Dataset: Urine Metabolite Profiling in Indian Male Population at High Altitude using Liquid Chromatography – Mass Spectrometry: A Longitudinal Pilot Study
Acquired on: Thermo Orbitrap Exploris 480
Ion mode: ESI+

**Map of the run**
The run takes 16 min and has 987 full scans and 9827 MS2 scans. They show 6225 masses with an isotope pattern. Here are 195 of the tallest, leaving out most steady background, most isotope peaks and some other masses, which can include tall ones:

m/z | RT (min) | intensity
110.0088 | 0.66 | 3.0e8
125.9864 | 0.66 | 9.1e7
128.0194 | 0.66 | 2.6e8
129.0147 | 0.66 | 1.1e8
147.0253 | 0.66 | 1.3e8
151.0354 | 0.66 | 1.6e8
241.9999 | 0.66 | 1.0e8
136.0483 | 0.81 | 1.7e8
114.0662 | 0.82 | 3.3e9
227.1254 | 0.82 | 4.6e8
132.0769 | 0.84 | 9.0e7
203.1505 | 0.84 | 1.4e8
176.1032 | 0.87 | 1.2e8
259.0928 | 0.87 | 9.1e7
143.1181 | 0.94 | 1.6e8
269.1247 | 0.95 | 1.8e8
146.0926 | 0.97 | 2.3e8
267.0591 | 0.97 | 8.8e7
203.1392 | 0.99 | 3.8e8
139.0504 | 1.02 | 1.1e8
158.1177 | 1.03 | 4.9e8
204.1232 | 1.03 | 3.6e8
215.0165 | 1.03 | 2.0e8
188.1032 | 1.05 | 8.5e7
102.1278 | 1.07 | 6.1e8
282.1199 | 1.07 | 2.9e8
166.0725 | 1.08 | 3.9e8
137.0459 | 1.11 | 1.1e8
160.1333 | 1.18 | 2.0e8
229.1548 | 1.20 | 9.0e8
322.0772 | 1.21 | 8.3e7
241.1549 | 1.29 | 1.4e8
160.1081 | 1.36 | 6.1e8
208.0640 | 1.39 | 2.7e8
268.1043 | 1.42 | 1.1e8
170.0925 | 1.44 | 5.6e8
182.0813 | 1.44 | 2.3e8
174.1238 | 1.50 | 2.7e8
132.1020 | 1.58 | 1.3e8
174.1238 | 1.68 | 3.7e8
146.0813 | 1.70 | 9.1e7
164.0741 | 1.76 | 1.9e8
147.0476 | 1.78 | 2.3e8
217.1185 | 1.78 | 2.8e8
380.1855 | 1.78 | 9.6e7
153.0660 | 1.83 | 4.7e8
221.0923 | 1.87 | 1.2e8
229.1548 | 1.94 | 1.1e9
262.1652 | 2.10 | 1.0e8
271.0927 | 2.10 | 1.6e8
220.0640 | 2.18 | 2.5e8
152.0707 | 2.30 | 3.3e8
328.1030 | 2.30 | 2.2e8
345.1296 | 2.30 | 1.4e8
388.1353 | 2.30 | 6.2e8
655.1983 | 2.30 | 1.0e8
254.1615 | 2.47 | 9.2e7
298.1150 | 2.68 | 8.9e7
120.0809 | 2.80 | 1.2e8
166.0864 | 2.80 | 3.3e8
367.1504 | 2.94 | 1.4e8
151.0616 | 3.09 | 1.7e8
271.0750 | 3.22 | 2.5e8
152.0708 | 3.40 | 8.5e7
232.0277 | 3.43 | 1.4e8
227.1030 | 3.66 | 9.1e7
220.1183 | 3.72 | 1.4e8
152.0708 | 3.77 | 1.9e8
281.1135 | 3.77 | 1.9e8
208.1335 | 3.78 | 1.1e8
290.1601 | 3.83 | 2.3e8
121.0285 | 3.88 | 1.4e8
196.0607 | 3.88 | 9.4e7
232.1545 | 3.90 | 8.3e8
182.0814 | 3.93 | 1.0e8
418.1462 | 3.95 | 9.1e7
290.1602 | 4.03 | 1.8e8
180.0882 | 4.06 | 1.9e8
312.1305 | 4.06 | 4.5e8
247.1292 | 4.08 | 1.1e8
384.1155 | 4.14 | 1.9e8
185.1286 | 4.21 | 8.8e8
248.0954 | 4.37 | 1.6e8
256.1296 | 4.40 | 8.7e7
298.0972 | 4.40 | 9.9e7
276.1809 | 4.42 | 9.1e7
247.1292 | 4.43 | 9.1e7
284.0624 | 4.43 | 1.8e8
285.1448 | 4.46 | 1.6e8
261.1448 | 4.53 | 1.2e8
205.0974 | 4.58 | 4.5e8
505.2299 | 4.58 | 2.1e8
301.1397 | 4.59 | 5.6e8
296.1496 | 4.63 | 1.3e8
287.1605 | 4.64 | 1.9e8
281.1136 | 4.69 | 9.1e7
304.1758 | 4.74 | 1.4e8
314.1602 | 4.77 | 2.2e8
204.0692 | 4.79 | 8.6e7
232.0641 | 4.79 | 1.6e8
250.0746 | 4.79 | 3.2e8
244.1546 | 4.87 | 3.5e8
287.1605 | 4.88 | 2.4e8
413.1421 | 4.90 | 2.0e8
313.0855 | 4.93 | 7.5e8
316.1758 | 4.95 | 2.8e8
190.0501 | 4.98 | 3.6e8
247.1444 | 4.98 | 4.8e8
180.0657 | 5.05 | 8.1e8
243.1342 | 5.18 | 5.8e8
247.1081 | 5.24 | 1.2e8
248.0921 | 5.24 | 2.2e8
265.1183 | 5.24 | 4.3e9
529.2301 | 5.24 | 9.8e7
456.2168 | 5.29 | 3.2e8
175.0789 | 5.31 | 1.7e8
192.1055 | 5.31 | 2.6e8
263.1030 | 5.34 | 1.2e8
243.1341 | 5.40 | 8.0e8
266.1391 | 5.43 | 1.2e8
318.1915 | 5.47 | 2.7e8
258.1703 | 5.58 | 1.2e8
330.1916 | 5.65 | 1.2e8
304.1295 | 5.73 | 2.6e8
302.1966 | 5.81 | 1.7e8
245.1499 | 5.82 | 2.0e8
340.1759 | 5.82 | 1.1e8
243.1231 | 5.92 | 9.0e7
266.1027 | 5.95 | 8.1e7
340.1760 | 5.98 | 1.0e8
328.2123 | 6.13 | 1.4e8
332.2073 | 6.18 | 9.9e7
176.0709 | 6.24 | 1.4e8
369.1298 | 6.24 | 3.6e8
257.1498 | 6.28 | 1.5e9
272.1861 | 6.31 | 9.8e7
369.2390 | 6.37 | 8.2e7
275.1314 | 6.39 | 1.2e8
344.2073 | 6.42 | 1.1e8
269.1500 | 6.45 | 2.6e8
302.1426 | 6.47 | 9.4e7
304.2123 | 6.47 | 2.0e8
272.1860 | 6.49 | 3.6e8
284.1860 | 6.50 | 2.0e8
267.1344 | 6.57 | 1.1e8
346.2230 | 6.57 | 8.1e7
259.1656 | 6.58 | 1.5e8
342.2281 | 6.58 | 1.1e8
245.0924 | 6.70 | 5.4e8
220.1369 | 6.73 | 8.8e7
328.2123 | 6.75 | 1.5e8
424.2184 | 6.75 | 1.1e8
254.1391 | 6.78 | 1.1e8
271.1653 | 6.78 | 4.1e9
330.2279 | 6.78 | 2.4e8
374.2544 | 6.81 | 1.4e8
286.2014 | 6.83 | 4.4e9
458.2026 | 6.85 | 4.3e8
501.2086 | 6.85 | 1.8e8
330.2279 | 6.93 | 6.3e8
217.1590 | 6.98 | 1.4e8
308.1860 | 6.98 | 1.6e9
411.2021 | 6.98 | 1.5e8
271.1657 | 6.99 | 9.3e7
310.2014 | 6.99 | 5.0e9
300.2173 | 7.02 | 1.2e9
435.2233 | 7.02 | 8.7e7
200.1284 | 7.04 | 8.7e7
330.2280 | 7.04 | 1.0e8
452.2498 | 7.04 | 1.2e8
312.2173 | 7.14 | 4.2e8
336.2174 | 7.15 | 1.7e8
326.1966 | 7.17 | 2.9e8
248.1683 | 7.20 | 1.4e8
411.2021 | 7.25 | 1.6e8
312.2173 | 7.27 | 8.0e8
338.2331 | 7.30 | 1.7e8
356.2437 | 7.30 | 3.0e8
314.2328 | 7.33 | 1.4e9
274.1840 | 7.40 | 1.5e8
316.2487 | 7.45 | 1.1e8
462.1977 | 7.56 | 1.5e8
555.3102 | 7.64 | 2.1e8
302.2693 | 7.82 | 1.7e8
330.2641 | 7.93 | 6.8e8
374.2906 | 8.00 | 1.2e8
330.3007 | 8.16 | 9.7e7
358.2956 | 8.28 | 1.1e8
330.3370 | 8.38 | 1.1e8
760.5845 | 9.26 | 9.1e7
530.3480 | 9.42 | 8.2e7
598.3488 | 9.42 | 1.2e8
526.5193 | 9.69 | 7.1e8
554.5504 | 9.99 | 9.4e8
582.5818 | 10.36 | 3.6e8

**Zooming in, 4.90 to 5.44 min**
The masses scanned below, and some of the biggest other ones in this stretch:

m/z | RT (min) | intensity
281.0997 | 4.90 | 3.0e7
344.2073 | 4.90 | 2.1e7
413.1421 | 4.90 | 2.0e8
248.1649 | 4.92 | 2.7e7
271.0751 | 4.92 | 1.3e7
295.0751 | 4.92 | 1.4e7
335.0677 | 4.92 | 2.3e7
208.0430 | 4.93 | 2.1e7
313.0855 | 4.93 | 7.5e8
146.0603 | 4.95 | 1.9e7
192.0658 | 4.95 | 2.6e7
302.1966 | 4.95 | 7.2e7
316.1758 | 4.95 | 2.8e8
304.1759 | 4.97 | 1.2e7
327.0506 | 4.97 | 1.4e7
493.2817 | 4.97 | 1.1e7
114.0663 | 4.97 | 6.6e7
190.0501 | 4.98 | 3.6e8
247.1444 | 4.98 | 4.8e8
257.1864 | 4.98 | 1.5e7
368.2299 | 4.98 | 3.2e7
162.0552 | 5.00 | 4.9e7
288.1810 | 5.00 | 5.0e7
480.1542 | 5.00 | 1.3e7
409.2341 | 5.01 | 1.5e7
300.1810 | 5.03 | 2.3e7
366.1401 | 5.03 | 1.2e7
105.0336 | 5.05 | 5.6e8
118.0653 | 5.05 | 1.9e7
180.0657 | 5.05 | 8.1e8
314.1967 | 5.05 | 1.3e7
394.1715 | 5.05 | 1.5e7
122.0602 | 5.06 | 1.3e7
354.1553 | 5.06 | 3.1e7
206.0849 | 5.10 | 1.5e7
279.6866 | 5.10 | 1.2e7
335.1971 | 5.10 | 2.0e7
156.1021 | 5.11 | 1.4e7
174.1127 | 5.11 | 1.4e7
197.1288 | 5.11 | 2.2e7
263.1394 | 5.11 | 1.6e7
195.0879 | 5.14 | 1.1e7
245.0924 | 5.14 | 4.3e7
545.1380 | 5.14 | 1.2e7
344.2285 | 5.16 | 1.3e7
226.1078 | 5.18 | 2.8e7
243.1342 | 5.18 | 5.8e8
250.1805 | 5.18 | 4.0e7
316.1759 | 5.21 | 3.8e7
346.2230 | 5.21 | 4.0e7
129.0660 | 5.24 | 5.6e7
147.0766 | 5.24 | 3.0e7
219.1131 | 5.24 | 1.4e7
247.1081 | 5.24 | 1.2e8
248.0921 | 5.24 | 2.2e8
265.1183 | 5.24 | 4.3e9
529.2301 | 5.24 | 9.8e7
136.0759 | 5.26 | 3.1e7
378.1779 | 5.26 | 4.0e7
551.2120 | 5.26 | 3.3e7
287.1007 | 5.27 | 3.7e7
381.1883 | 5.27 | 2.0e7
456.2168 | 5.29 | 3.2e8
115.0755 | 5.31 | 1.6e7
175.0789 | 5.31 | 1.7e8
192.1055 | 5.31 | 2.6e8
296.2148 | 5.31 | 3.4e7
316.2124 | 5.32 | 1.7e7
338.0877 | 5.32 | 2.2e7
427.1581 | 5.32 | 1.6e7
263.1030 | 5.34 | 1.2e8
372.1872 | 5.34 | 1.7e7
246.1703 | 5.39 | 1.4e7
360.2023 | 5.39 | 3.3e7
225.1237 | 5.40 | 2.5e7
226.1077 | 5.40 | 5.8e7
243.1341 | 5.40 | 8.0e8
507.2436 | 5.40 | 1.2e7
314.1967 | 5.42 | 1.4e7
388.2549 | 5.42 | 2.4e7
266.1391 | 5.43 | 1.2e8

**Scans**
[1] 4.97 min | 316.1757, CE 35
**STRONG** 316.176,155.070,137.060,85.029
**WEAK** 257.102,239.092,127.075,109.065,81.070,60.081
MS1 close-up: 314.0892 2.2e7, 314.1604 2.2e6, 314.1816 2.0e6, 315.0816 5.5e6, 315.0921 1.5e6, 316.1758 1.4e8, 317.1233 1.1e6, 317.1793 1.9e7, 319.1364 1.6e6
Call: Lipid: CAR 8:2;O2 (C15H25NO6, [M+H]+).
Peak assignments: 60.081 = C3H10N+; 81.070 = C6H9+; 85.029 = C4H5O2+; 109.065 = C7H9O+; 127.075 = C7H11O2+; 137.060 = C8H9O2+; 155.070 = C8H11O3+; 239.092 = C12H15O5+; 257.102 = C12H17O6+ (loss of C3H9N); 316.176 = C15H26NO6+ (precursor)

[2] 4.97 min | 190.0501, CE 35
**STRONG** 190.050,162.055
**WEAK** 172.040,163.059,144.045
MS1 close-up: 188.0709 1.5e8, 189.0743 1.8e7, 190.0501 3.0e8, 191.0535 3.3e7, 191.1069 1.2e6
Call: [M+H]+ of C10H7NO3, probably Kynurenic acid, O=C(O)c1cc(=O)c2ccccc2[nH]1. Class: Quinolines and derivatives.
Peak assignments: 144.045 = C9H6NO+ (loss of CH2O2); 162.055 = C9H8NO2+ (loss of CO); 172.040 = C10H6NO2+ (loss of H2O); 190.050 = C10H8NO3+ (precursor)
Chance of each structure for C10H7NO3 [M+H]+: Kynurenic acid, O=C(O)c1cc(=O)c2ccccc2[nH]1, p=0.78; 8-hydroxy-2-quinolinecarboxylic acid, O=C(O)c1ccc2cccc(O)c2n1, p=0.05; none of these, p=0.17

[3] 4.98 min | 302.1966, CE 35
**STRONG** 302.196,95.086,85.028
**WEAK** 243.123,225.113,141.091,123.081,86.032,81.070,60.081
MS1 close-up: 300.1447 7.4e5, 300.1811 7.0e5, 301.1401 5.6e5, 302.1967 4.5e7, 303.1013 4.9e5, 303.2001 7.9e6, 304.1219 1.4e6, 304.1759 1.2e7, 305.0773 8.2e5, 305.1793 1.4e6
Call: CAR 8:1;O, C15H27NO5, [M+H]+; acylcarnitine by its class-specific fragments.
Peak assignments: 60.081 = C3H10N+; 81.070 = C6H9+; 85.028 = C4H5O2+; 95.086 = C7H11+; 123.081 = C8H11O+; 141.091 = C8H13O2+; 225.113 = C12H17O4+; 243.123 = C12H19O5+ (loss of C3H9N); 302.196 = C15H28NO5+ (precursor)

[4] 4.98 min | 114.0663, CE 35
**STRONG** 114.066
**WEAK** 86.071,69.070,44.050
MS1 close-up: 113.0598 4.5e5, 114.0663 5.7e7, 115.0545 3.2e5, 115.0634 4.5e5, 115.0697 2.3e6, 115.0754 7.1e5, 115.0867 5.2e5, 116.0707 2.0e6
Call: Ion C4H8N3O+, likely [M+H]+ of C4H7N3O; structure open.
Peak assignments: 44.050 = C2H6N+ (loss of C2H2N2O); 86.071 = C3H8N3+ (loss of CO); 114.066 = C4H8N3O+ (precursor)
Chance of each structure for C4H7N3O [M+H]+: Creatinine, CN1CC(=O)NC1=N, p=0.30; none of these, p=0.70

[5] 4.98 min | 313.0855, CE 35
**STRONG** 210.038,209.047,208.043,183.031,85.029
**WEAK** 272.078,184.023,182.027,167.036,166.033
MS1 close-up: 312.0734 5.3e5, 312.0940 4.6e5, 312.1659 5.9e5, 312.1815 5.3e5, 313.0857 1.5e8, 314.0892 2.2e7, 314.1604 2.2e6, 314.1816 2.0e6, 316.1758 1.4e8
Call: [M+H]+ of C13H16N2O5S, probably Acetaminophen mercapturate, CC(=O)Nc1ccc(O)c(SCC(NC(C)=O)C(=O)O)c1.
Peak assignments: 85.029 = C4H5O2+; 166.033 = C8H8NOS+; 182.027 = C8H8NO2S+ (piece *Sc1cc(NC(C)=O)ccc1O); 208.043 = C10H10NO2S+; 209.047 = C13H7NO2+•
Chance of each structure for C13H16N2O5S [M+H]+: Acetaminophen mercapturate, CC(=O)Nc1ccc(O)c(SCC(NC(C)=O)C(=O)O)c1, p=0.70; none of these, p=0.30

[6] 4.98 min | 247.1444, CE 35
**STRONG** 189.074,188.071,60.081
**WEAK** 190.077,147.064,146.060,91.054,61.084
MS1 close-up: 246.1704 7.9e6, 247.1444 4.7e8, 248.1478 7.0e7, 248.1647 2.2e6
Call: Composition C14H19N2O2+; not identified further. Much of the strong signal is not assigned to this ion.

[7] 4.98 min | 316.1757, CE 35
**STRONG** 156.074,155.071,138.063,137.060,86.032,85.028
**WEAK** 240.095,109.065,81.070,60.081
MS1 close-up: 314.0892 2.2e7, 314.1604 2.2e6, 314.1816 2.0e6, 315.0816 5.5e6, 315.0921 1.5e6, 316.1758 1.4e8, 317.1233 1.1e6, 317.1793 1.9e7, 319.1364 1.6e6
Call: Lipid: CAR 8:2;O2 (C15H25NO6, [M+H]+).
Peak assignments: 60.081 = C3H10N+; 81.070 = C6H9+; 85.028 = C4H5O2+; 109.065 = C7H9O+; 137.060 = C8H9O2+; 155.071 = C8H11O3+

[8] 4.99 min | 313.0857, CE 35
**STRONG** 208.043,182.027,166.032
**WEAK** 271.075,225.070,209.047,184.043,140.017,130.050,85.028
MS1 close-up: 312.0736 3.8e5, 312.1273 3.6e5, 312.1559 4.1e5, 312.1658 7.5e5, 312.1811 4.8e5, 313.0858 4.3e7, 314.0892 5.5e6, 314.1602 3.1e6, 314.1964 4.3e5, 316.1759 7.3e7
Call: [M+H]+ of C13H16N2O5S, probably Acetaminophen mercapturate, CC(=O)Nc1ccc(O)c(SCC(NC(C)=O)C(=O)O)c1. Class: Carboxylic acids and derivatives.
Peak assignments: 85.028 = C4H5O2+; 130.050 = C5H8NO3+ (piece *CC(NC(C)=O)C(=O)O); 140.017 = C6H6NOS+; 166.032 = C8H8NOS+; 182.027 = C8H8NO2S+ (piece *Sc1cc(NC(C)=O)ccc1O); 184.043 = C8H10NO2S+ (piece *Sc1cc(NC(C)=O)ccc1O); 208.043 = C10H10NO2S+; 225.070 = C10H13N2O2S+ (loss of C3H4O3); 271.075 = C11H15N2O4S+ (loss of C2H2O)
Chance of each structure for C13H16N2O5S [M+H]+: Acetaminophen mercapturate, CC(=O)Nc1ccc(O)c(SCC(NC(C)=O)C(=O)O)c1, p=0.74; none of these, p=0.26

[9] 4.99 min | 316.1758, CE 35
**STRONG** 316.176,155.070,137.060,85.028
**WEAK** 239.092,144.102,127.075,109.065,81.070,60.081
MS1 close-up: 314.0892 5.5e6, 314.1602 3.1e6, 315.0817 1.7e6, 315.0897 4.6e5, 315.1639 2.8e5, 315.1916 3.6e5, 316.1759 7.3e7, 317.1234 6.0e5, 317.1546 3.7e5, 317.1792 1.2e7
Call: Fragments are those of a acylcarnitine. Mass fits CAR 8:2;O2, C15H25NO6, as [M+H]+.
Peak assignments: 60.081 = C3H10N+; 81.070 = C6H9+; 85.028 = C4H5O2+; 109.065 = C7H9O+; 127.075 = C7H11O2+; 137.060 = C8H9O2+; 144.102 = C7H14NO2+; 155.070 = C8H11O3+; 239.092 = C12H15O5+; 316.176 = C15H26NO6+ (precursor)

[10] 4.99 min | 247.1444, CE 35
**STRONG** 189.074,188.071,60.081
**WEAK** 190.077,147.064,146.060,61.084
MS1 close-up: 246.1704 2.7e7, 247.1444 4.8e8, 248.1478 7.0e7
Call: Composition C14H19N2O2+; not identified further. Much of the strong signal is not assigned to this ion.

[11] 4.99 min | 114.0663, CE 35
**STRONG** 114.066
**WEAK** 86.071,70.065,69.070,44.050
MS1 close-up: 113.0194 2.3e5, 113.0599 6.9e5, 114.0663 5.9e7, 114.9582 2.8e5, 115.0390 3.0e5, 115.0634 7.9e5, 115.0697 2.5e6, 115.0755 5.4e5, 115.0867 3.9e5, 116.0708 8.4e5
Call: Ion C4H8N3O+, likely [M+H]+ of C4H7N3O; structure open.
Peak assignments: 44.050 = C2H6N+ (loss of C2H2N2O); 86.071 = C3H8N3+ (loss of CO); 114.066 = C4H8N3O+ (precursor)
Chance of each structure for C4H7N3O [M+H]+: Creatinine, Cn1cc(O)nc1N, p=0.21; none of these, p=0.79

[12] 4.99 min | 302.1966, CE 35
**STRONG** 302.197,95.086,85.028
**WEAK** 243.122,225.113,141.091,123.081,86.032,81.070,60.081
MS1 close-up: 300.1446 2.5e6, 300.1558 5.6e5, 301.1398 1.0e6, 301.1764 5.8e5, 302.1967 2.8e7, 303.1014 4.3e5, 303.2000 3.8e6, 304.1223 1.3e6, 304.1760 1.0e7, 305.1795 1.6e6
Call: acylcarnitine; CAR 8:1;O; C15H27NO5; [M+H]+.
Peak assignments: 60.081 = C3H10N+; 81.070 = C6H9+; 85.028 = C4H5O2+; 95.086 = C7H11+; 123.081 = C8H11O+; 141.091 = C8H13O2+; 225.113 = C12H17O4+; 243.122 = C12H19O5+ (loss of C3H9N); 302.197 = C15H28NO5+ (precursor)

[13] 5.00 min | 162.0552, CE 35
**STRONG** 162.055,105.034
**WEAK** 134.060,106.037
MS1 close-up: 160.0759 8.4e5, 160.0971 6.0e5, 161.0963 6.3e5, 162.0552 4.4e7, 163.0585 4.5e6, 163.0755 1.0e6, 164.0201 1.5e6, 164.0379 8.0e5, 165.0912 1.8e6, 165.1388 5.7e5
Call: Elutes with scan 2, which has this ion among its fragments, so it may be a piece formed before the scan. Without that clue: Composition C9H8NO2+; not identified further. Possibly formed in the source.
Peak assignments: 105.034 = C7H5O+ (loss of C2H3NO); 134.060 = C8H8NO+ (loss of CO); 162.055 = C9H8NO2+ (precursor)

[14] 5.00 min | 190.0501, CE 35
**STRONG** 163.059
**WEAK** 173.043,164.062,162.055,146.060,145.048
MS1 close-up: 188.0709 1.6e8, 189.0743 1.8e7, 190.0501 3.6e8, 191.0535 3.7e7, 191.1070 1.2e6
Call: Ion C10H8NO3+, likely [M+H]+ of C10H7NO3; structure open. Much of the strong signal is not assigned to this ion.

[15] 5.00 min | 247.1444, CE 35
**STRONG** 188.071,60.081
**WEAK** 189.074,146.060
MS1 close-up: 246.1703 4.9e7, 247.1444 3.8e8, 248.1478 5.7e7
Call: Neutral formula C14H18N2O2 ([M+H]+); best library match Hypaphorine, SMILES C[N+](C)(C)C(Cc1c[nH]c2ccccc12)C(=O)[O-]. Belongs to Organic acids and derivatives > Carboxylic acids and derivatives.
Peak assignments: 60.081 = C3H10N+ protonated trimethylamine; 146.060 = C9H8NO+; 188.071 = C11H10NO2+ (loss of C3H9N)

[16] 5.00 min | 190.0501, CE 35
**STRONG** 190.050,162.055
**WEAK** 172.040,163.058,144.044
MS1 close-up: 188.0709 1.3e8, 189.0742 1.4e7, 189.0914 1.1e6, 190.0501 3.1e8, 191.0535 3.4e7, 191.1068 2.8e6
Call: [M+H]+ of C10H7NO3, probably Kynurenic acid, O=C(O)c1cc(=O)c2ccccc2[nH]1. Class: Quinolines and derivatives.
Peak assignments: 144.044 = C9H6NO+ (loss of CH2O2); 162.055 = C9H8NO2+ (loss of CO); 172.040 = C10H6NO2+ (loss of H2O); 190.050 = C10H8NO3+ (precursor)
Chance of each structure for C10H7NO3 [M+H]+: Kynurenic acid, O=C(O)c1cc(=O)c2ccccc2[nH]1, p=0.78; 8-hydroxy-2-quinolinecarboxylic acid, O=C(O)c1ccc2cccc(O)c2n1, p=0.05; none of these, p=0.17

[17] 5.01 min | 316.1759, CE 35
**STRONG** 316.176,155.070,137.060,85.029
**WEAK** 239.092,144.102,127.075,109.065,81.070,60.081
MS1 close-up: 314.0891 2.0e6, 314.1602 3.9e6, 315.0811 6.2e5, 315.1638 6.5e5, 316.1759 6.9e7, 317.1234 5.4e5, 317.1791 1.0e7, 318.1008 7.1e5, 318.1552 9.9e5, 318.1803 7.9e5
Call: Lipid: CAR 8:2;O2 (C15H25NO6, [M+H]+).
Peak assignments: 60.081 = C3H10N+; 81.070 = C6H9+; 85.029 = C4H5O2+; 109.065 = C7H9O+; 127.075 = C7H11O2+; 137.060 = C8H9O2+; 144.102 = C7H14NO2+; 155.070 = C8H11O3+; 239.092 = C12H15O5+; 316.176 = C15H26NO6+ (precursor)

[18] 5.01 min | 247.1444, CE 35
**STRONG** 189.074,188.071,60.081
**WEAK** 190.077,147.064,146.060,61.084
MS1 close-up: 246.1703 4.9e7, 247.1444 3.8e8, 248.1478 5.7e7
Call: Composition C14H19N2O2+; not identified further. Much of the strong signal is not assigned to this ion.

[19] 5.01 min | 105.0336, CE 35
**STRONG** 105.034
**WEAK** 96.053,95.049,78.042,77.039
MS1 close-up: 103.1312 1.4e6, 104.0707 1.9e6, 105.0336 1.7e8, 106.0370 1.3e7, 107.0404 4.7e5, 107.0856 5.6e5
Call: Composition C7H5O+; not identified further. A better scan would help confirm this.
Peak assignments: 77.039 = C6H5+ (loss of CO); 105.034 = C7H5O+ (precursor)

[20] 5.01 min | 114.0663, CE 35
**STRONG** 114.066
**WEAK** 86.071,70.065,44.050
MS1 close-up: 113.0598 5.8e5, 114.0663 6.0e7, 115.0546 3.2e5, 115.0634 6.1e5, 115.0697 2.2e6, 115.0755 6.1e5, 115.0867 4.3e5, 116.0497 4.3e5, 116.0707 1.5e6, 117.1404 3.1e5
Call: Ion C4H8N3O+, likely [M+H]+ of C4H7N3O; structure open.
Peak assignments: 44.050 = C2H6N+ (loss of C2H2N2O); 86.071 = C3H8N3+ (loss of CO); 114.066 = C4H8N3O+ (precursor)
Chance of each structure for C4H7N3O [M+H]+: Creatinine, CN1CC(=O)NC1=N, p=0.36; none of these, p=0.64

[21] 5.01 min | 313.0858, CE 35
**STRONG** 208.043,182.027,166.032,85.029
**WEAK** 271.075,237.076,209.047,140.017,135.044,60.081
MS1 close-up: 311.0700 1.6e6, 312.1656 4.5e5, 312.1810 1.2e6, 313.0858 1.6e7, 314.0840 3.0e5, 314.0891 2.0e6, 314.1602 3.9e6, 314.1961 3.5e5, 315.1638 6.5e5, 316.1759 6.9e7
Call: Tentatively Acetaminophen mercapturate, CC(=O)Nc1ccc(O)c(SCC(NC(C)=O)C(=O)O)c1 (C13H16N2O5S, [M+H]+). Class: Carboxylic acids and derivatives.
Peak assignments: 60.081 = C3H10N+; 85.029 = C4H5O2+; 135.044 = C8H7O2+; 140.017 = C6H6NOS+; 166.032 = C8H8NOS+; 182.027 = C8H8NO2S+; 208.043 = C10H10NO2S+; 237.076 = C12H13O5+ (loss of CH4N2S); 271.075 = C11H15N2O4S+ (loss of C2H2O)
Chance of each structure for C13H16N2O5S [M+H]+: Acetaminophen mercapturate, CC(=O)Nc1ccc(O)c(SCC(NC(C)=O)C(=O)O)c1, p=0.59; none of these, p=0.41

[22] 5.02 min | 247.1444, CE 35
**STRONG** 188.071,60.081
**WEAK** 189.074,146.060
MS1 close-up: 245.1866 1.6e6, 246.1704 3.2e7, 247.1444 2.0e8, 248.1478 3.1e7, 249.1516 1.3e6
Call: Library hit: Hypaphorine; C14H18N2O2; [M+H]+; C[N+](C)(C)C(Cc1c[nH]c2ccccc12)C(=O)[O-]. Class: Carboxylic acids and derivatives.
Peak assignments: 60.081 = C3H10N+ protonated trimethylamine; 146.060 = C9H8NO+; 188.071 = C11H10NO2+ (loss of C3H9N)

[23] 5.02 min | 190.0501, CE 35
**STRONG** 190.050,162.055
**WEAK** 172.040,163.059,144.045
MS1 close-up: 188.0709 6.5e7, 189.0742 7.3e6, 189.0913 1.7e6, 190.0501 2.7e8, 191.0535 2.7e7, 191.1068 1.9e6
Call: [M+H]+ of C10H7NO3, probably Kynurenic acid, O=C(O)c1cc(=O)c2ccccc2[nH]1. Class: Quinolines and derivatives.
Peak assignments: 144.045 = C9H6NO+ (loss of CH2O2); 162.055 = C9H8NO2+ (loss of CO); 172.040 = C10H6NO2+ (loss of H2O); 190.050 = C10H8NO3+ (precursor)
Chance of each structure for C10H7NO3 [M+H]+: Kynurenic acid, O=C(O)c1cc(=O)c2ccccc2[nH]1, p=0.78; 8-hydroxy-2-quinolinecarboxylic acid, O=C(O)c1ccc2cccc(O)c2n1, p=0.05; none of these, p=0.17

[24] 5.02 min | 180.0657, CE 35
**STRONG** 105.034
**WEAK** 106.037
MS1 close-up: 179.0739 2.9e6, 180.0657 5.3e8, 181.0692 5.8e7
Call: Composition C9H10NO3+; not identified further. Class: Benzene and substituted derivatives.
Peak assignments: 105.034 = C7H5O+ (loss of C2H5NO2)

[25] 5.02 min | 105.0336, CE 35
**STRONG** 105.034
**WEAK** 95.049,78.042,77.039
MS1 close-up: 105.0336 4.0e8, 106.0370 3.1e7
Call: Appears at about the same time as scan 24, which has this ion among its fragments, so it may be a piece formed before the scan. Without that clue: Composition C7H5O+; not identified further. A better scan would help confirm this.
Peak assignments: 77.039 = C6H5+ (loss of CO); 105.034 = C7H5O+ (precursor)

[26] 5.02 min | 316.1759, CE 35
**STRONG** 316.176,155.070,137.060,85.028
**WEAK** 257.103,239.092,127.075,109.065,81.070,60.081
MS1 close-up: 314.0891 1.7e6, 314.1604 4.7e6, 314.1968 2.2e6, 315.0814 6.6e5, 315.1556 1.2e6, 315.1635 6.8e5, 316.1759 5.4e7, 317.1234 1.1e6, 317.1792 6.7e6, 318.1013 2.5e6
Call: Level 3: CAR 8:2;O2 | C15H25NO6 | [M+H]+. Only the carbons, unsaturation and extra oxygens of the chain are known.
Peak assignments: 60.081 = C3H10N+; 81.070 = C6H9+; 85.028 = C4H5O2+; 109.065 = C7H9O+; 127.075 = C7H11O2+; 137.060 = C8H9O2+; 155.070 = C8H11O3+; 239.092 = C12H15O5+; 257.103 = C12H17O6+ (loss of C3H9N); 316.176 = C15H26NO6+ (precursor)

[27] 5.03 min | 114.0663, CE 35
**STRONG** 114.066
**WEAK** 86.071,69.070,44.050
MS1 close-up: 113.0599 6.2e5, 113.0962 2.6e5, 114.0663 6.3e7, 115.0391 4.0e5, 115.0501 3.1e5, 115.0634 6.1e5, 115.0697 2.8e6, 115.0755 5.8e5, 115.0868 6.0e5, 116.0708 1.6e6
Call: Ion C4H8N3O+, likely [M+H]+ of C4H7N3O; structure open.
Peak assignments: 44.050 = C2H6N+ (loss of C2H2N2O); 86.071 = C3H8N3+ (loss of CO); 114.066 = C4H8N3O+ (precursor)
Chance of each structure for C4H7N3O [M+H]+: Creatinine, Cn1cc(O)nc1N, p=0.13; none of these, p=0.87

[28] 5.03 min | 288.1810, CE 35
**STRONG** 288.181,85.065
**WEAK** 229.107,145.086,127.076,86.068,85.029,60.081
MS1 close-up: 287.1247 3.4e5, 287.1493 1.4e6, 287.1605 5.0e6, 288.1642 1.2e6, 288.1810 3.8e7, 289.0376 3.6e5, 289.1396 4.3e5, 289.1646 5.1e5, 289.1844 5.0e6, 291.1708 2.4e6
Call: Ion C14H26NO5+, likely [M+H]+ of C14H25NO5; structure open.
Peak assignments: 60.081 = C3H10N+; 85.029 = C4H5O2+; 85.065 = C5H9O+; 127.076 = C7H11O2+; 145.086 = C7H13O3+; 229.107 = C11H17O5+ (loss of C3H9N); 288.181 = C14H26NO5+ (precursor)

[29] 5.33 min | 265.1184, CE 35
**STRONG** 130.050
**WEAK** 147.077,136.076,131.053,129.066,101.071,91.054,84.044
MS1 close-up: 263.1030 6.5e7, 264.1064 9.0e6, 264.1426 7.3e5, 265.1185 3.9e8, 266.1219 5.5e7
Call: Putatively Phenylacetylglutamine (C13H16N2O4, [M+H]+): O=C(O)C(CCC(N)=O)NC(=O)Cc1ccccc1. Belongs to Organic acids and derivatives / Carboxylic acids and derivatives.
Peak assignments: 84.044 = C4H6NO+; 91.054 = C7H7+ benzyl/tropylium; 101.071 = C4H9N2O+; 129.066 = C5H9N2O2+; 130.050 = C5H8NO3+ (piece *C(CCC(N)=O)C(=O)O); 136.076 = C8H10NO+ (piece *NC(=O)Cc1ccccc1); 147.077 = C5H11N2O3+ (piece *NC(CCC(N)=O)C(=O)O)

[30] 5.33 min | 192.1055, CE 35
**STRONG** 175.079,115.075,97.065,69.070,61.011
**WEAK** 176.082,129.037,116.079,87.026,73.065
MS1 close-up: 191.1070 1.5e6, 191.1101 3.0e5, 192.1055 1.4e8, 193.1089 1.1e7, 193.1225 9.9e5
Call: Composition C8H18NO2S+; not identified further.
Peak assignments: 61.011 = C2H5S+; 69.070 = C5H9+; 73.065 = C4H9O+; 87.026 = C4H7S+; 97.065 = C6H9O+; 115.075 = C6H11O2+ (loss of C2H7NS); 129.037 = C6H9OS+; 175.079 = C8H15O2S+ (loss of NH3)

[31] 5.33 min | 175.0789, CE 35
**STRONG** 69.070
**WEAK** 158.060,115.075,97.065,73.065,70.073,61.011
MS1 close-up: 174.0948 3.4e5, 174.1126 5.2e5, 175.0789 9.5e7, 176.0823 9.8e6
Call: Comes out with scan 30, whose fragments include this mass, so it may be a piece broken off in the ion source. Going by this scan only: Composition C8H15O2S+; not identified further.
Peak assignments: 61.011 = C2H5S+; 69.070 = C5H9+; 73.065 = C4H9O+; 97.065 = C6H9O+ (loss of C2H6OS); 115.075 = C6H11O2+ (loss of C2H4S)

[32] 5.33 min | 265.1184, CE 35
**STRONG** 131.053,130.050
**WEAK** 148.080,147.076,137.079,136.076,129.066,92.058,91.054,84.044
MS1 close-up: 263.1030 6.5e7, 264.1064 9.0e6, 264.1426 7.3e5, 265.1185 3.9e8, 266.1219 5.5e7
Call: Phenylacetylglutamine, NC(=O)CCC(NC(=O)Cc1ccccc1)C(=O)O; C13H16N2O4, [M+H]+. No standard was run. Class: Carboxylic acids and derivatives.
Peak assignments: 84.044 = C4H6NO+; 91.054 = C7H7+ benzyl/tropylium; 129.066 = C5H9N2O2+; 130.050 = C5H8NO3+ (piece *C(CCC(N)=O)C(=O)O); 136.076 = C8H10NO+ (piece *NC(=O)Cc1ccccc1); 147.076 = C5H11N2O3+ (piece *NC(CCC(N)=O)C(=O)O)
Chance of each structure for C13H16N2O4 [M+H]+: Phenylacetylglutamine, NC(=O)CCC(NC(=O)Cc1ccccc1)C(=O)O, p=1.00; none of these, p=0.00

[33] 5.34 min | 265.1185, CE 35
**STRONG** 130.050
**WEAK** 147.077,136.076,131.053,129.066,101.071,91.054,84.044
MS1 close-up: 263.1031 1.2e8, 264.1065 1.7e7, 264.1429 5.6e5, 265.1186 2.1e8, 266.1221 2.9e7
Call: Phenylacetylglutamine, C13H16N2O4, [M+H]+, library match (level 2). SMILES NC(=O)CCC(NC(=O)Cc1ccccc1)C(=O)O.
Peak assignments: 84.044 = C4H6NO+; 91.054 = C7H7+ benzyl/tropylium; 101.071 = C4H9N2O+; 129.066 = C5H9N2O2+; 130.050 = C5H8NO3+ (piece *C(CCC(N)=O)C(=O)O); 136.076 = C8H10NO+ (piece *NC(=O)Cc1ccccc1); 147.077 = C5H11N2O3+ (piece *NC(CCC(N)=O)C(=O)O)

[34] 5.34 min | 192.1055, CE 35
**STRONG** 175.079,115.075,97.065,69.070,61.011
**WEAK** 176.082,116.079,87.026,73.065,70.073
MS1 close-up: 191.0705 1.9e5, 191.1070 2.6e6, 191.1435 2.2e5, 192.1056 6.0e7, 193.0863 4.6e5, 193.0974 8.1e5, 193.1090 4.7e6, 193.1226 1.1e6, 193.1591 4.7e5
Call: Composition C8H18NO2S+; not identified further.
Peak assignments: 61.011 = C2H5S+; 69.070 = C5H9+; 73.065 = C4H9O+; 87.026 = C4H7S+; 97.065 = C6H9O+; 115.075 = C6H11O2+ (loss of C2H7NS); 175.079 = C8H15O2S+ (loss of NH3)

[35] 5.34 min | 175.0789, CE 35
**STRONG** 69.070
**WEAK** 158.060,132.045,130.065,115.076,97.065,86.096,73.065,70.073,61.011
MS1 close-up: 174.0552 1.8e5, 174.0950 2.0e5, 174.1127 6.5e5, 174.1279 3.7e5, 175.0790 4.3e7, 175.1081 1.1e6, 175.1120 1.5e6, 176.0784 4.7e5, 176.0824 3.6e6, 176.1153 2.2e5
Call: Comes out with scan 30, whose fragments include this mass, so it may be a piece formed before the scan. Going by this scan only: Composition C8H15O2S+; not identified further. Another ion of the same compound would help confirm this.
Peak assignments: 61.011 = C2H5S+; 69.070 = C5H9+; 73.065 = C4H9O+; 97.065 = C6H9O+ (loss of C2H6OS); 115.076 = C6H11O2+ (loss of C2H4S)

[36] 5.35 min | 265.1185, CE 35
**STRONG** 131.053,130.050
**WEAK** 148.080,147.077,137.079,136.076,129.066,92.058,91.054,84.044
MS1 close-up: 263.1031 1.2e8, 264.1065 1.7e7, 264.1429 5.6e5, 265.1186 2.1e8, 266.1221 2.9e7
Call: Phenylacetylglutamine, NC(=O)CCC(NC(=O)Cc1ccccc1)C(=O)O; C13H16N2O4, [M+H]+. No standard was run. Class: Carboxylic acids and derivatives.
Peak assignments: 84.044 = C4H6NO+; 91.054 = C7H7+ benzyl/tropylium; 129.066 = C5H9N2O2+; 130.050 = C5H8NO3+ (piece *C(CCC(N)=O)C(=O)O); 136.076 = C8H10NO+ (piece *NC(=O)Cc1ccccc1); 147.077 = C5H11N2O3+ (piece *NC(CCC(N)=O)C(=O)O)
Chance of each structure for C13H16N2O4 [M+H]+: Phenylacetylglutamine, NC(=O)CCC(NC(=O)Cc1ccccc1)C(=O)O, p=1.00; none of these, p=0.00

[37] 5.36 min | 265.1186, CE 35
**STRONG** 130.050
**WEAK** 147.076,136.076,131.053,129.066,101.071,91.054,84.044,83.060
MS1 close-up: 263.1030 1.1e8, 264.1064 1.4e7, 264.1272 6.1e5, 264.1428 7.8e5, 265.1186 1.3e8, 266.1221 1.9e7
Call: Phenylacetylglutamine, NC(=O)CCC(NC(=O)Cc1ccccc1)C(=O)O; C13H16N2O4, [M+H]+. No standard was run.
Peak assignments: 83.060 = C4H7N2+; 84.044 = C4H6NO+; 91.054 = C7H7+ benzyl/tropylium; 101.071 = C4H9N2O+; 129.066 = C5H9N2O2+; 130.050 = C5H8NO3+ (piece *C(CCC(N)=O)C(=O)O); 136.076 = C8H10NO+ (piece *NC(=O)Cc1ccccc1); 147.076 = C5H11N2O3+ (piece *NC(CCC(N)=O)C(=O)O)
Chance of each structure for C13H16N2O4 [M+H]+: Phenylacetylglutamine, NC(=O)CCC(NC(=O)Cc1ccccc1)C(=O)O, p=0.96; none of these, p=0.04

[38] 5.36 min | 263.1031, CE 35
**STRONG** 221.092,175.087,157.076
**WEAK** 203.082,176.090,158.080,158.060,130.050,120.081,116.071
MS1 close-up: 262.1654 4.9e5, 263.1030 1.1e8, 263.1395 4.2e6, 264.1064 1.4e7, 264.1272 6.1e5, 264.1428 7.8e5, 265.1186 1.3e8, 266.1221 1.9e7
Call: Ion C13H15N2O4+, likely [M+H]+ of C13H14N2O4; structure open. Class: Indoles and derivatives.
Peak assignments: 116.071 = C5H10NO2+; 120.081 = C8H10N+; 130.050 = C5H8NO3+; 157.076 = C10H9N2+; 158.060 = C10H8NO+; 175.087 = C10H11N2O+ (loss of C3H4O3); 203.082 = C11H11N2O2+ (loss of C2H4O2); 221.092 = C11H13N2O3+ (loss of C2H2O)
Chance of each structure for C13H14N2O4 [M+H]+: CC(=O)N1C(C(=O)O)CC2(O)c3ccccc3NC12, p=0.40; 2-acetamido-3-(2-oxo-1,3-dihydroindol-3-yl)propanoic acid, CC(=O)NC(CC1C(=O)Nc2ccccc21)C(=O)O, p=0.16; none of these, p=0.44

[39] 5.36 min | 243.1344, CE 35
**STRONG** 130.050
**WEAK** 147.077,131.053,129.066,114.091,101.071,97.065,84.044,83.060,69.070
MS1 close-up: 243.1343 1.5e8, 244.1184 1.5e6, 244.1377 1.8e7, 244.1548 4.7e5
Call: Ion C11H19N2O4+, likely [M+H]+ of C11H18N2O4; structure open.
Peak assignments: 69.070 = C5H9+; 83.060 = C4H7N2+; 84.044 = C4H6NO+; 97.065 = C6H9O+; 101.071 = C4H9N2O+; 114.091 = C6H12NO+; 129.066 = C5H9N2O2+; 130.050 = C5H8NO3+; 147.077 = C5H11N2O3+ (loss of C6H8O)

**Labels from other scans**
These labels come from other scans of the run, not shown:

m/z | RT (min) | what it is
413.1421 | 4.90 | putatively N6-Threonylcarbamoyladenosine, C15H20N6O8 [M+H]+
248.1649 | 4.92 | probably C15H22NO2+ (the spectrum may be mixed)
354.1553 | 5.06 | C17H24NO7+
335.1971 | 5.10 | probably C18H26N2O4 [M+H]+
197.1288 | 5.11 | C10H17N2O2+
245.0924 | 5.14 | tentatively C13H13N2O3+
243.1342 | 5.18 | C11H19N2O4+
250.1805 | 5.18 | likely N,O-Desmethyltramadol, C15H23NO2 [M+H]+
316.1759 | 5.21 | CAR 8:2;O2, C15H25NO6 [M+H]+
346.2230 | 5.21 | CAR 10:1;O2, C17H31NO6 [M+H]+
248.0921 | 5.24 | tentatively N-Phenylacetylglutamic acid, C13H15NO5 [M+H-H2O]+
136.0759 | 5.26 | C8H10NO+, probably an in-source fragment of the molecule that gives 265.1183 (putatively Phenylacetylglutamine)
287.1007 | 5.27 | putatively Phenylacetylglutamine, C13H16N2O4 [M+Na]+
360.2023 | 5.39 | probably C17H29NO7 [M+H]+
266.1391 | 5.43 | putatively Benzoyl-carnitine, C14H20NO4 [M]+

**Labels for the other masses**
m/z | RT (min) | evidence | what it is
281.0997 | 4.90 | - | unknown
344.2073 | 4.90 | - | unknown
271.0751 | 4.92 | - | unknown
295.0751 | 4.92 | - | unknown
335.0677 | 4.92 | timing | probably [M+Na]+ of the molecule that gives 313.0855 (likely Acetaminophen mercapturate)
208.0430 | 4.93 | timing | probably an in-source fragment of the molecule that gives 313.0855 (likely Acetaminophen mercapturate)
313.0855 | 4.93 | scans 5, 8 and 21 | likely Acetaminophen mercapturate, C13H16N2O5S [M+H]+
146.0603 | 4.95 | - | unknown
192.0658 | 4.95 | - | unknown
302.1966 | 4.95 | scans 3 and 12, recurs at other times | CAR 8:1;O, C15H27NO5 [M+H]+ (perhaps background, or a peak's tail)
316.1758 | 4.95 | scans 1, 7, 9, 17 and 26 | CAR 8:2;O2, C15H25NO6 [M+H]+
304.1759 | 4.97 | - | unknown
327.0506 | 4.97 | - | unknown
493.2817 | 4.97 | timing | probably [2M+H]+ of the molecule that gives 247.1444 (putatively Hypaphorine)
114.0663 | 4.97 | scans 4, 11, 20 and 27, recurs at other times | probably C4H7N3O [M+H]+ (perhaps background, or a peak's tail)
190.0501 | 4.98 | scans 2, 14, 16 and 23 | likely Kynurenic acid, C10H7NO3 [M+H]+
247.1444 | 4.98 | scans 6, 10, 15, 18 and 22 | putatively Hypaphorine, C14H18N2O2 [M+H]+
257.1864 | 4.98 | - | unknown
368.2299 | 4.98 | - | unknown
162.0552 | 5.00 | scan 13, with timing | C9H8NO2+, probably an in-source fragment of the molecule that gives 190.0501 (likely Kynurenic acid)
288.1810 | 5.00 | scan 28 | probably C14H25NO5 [M+H]+
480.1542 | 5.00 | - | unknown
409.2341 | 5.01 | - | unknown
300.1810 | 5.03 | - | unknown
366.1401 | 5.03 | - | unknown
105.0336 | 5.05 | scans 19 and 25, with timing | C7H5O+, probably an in-source fragment of the molecule that gives 180.0657 (C9H10NO3+)
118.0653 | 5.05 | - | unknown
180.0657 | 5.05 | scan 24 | C9H10NO3+
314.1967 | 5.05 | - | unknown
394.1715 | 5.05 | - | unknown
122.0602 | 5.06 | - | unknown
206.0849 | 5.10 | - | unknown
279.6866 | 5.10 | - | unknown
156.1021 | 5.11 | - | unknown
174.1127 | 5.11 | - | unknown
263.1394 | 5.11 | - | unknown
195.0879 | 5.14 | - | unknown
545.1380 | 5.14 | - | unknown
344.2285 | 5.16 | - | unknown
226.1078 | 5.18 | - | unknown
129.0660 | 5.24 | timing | probably an in-source fragment of the molecule that gives 265.1183 (putatively Phenylacetylglutamine)
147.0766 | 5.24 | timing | probably an in-source fragment of the molecule that gives 265.1183 (putatively Phenylacetylglutamine)
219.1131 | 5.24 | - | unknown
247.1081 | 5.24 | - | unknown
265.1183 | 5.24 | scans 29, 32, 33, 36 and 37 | putatively Phenylacetylglutamine, C13H16N2O4 [M+H]+
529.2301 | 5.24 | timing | probably [2M+H]+ of the molecule that gives 265.1183 (putatively Phenylacetylglutamine)
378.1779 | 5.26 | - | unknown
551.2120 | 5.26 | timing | probably [2M+Na]+ of the molecule that gives 265.1183 (putatively Phenylacetylglutamine)
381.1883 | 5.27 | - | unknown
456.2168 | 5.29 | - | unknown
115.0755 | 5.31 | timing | probably an in-source fragment of the molecule that gives 192.1055 (C8H18NO2S+)
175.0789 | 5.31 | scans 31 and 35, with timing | C8H15O2S+, probably an in-source fragment of the molecule that gives 192.1055 (C8H18NO2S+)
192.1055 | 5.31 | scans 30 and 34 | C8H18NO2S+
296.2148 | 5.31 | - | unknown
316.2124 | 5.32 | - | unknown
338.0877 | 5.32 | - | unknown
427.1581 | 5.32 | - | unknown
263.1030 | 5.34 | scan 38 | probably C13H14N2O4 [M+H]+
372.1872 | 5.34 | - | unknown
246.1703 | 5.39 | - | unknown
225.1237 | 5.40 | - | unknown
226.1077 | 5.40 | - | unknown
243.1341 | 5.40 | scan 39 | probably C11H18N2O4 [M+H]+
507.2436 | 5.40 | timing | probably [2M+Na]+ of the molecule that gives 243.1341 (C11H18N2O4)
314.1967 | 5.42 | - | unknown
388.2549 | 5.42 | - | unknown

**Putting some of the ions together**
- At 4.93 min, 3 masses probably come from one molecule, likely Acetaminophen mercapturate (C13H16N2O5S): 313.0855 [M+H]+, 335.0677 [M+Na]+ and 208.0430 fragment.
- At 4.98 min, 2 masses probably come from one molecule, putatively Hypaphorine (C14H18N2O2): 247.1444 [M+H]+ and 493.2817 [2M+H]+.
- At 4.98 min, 2 masses probably come from one molecule, likely Kynurenic acid (C10H7NO3): 190.0501 [M+H]+ and 162.0552 fragment.
- At 5.24 min, 6 masses probably come from one molecule, putatively Phenylacetylglutamine (C13H16N2O4): 265.1183 [M+H]+, 529.2301 [2M+H]+, 551.2120 [2M+Na]+, 129.0660 fragment, 136.0759 fragment and 147.0766 fragment.
- At 5.40 min, 2 masses probably come from one molecule, C11H18N2O4: 243.1341 [M+H]+ and 507.2436 [2M+Na]+.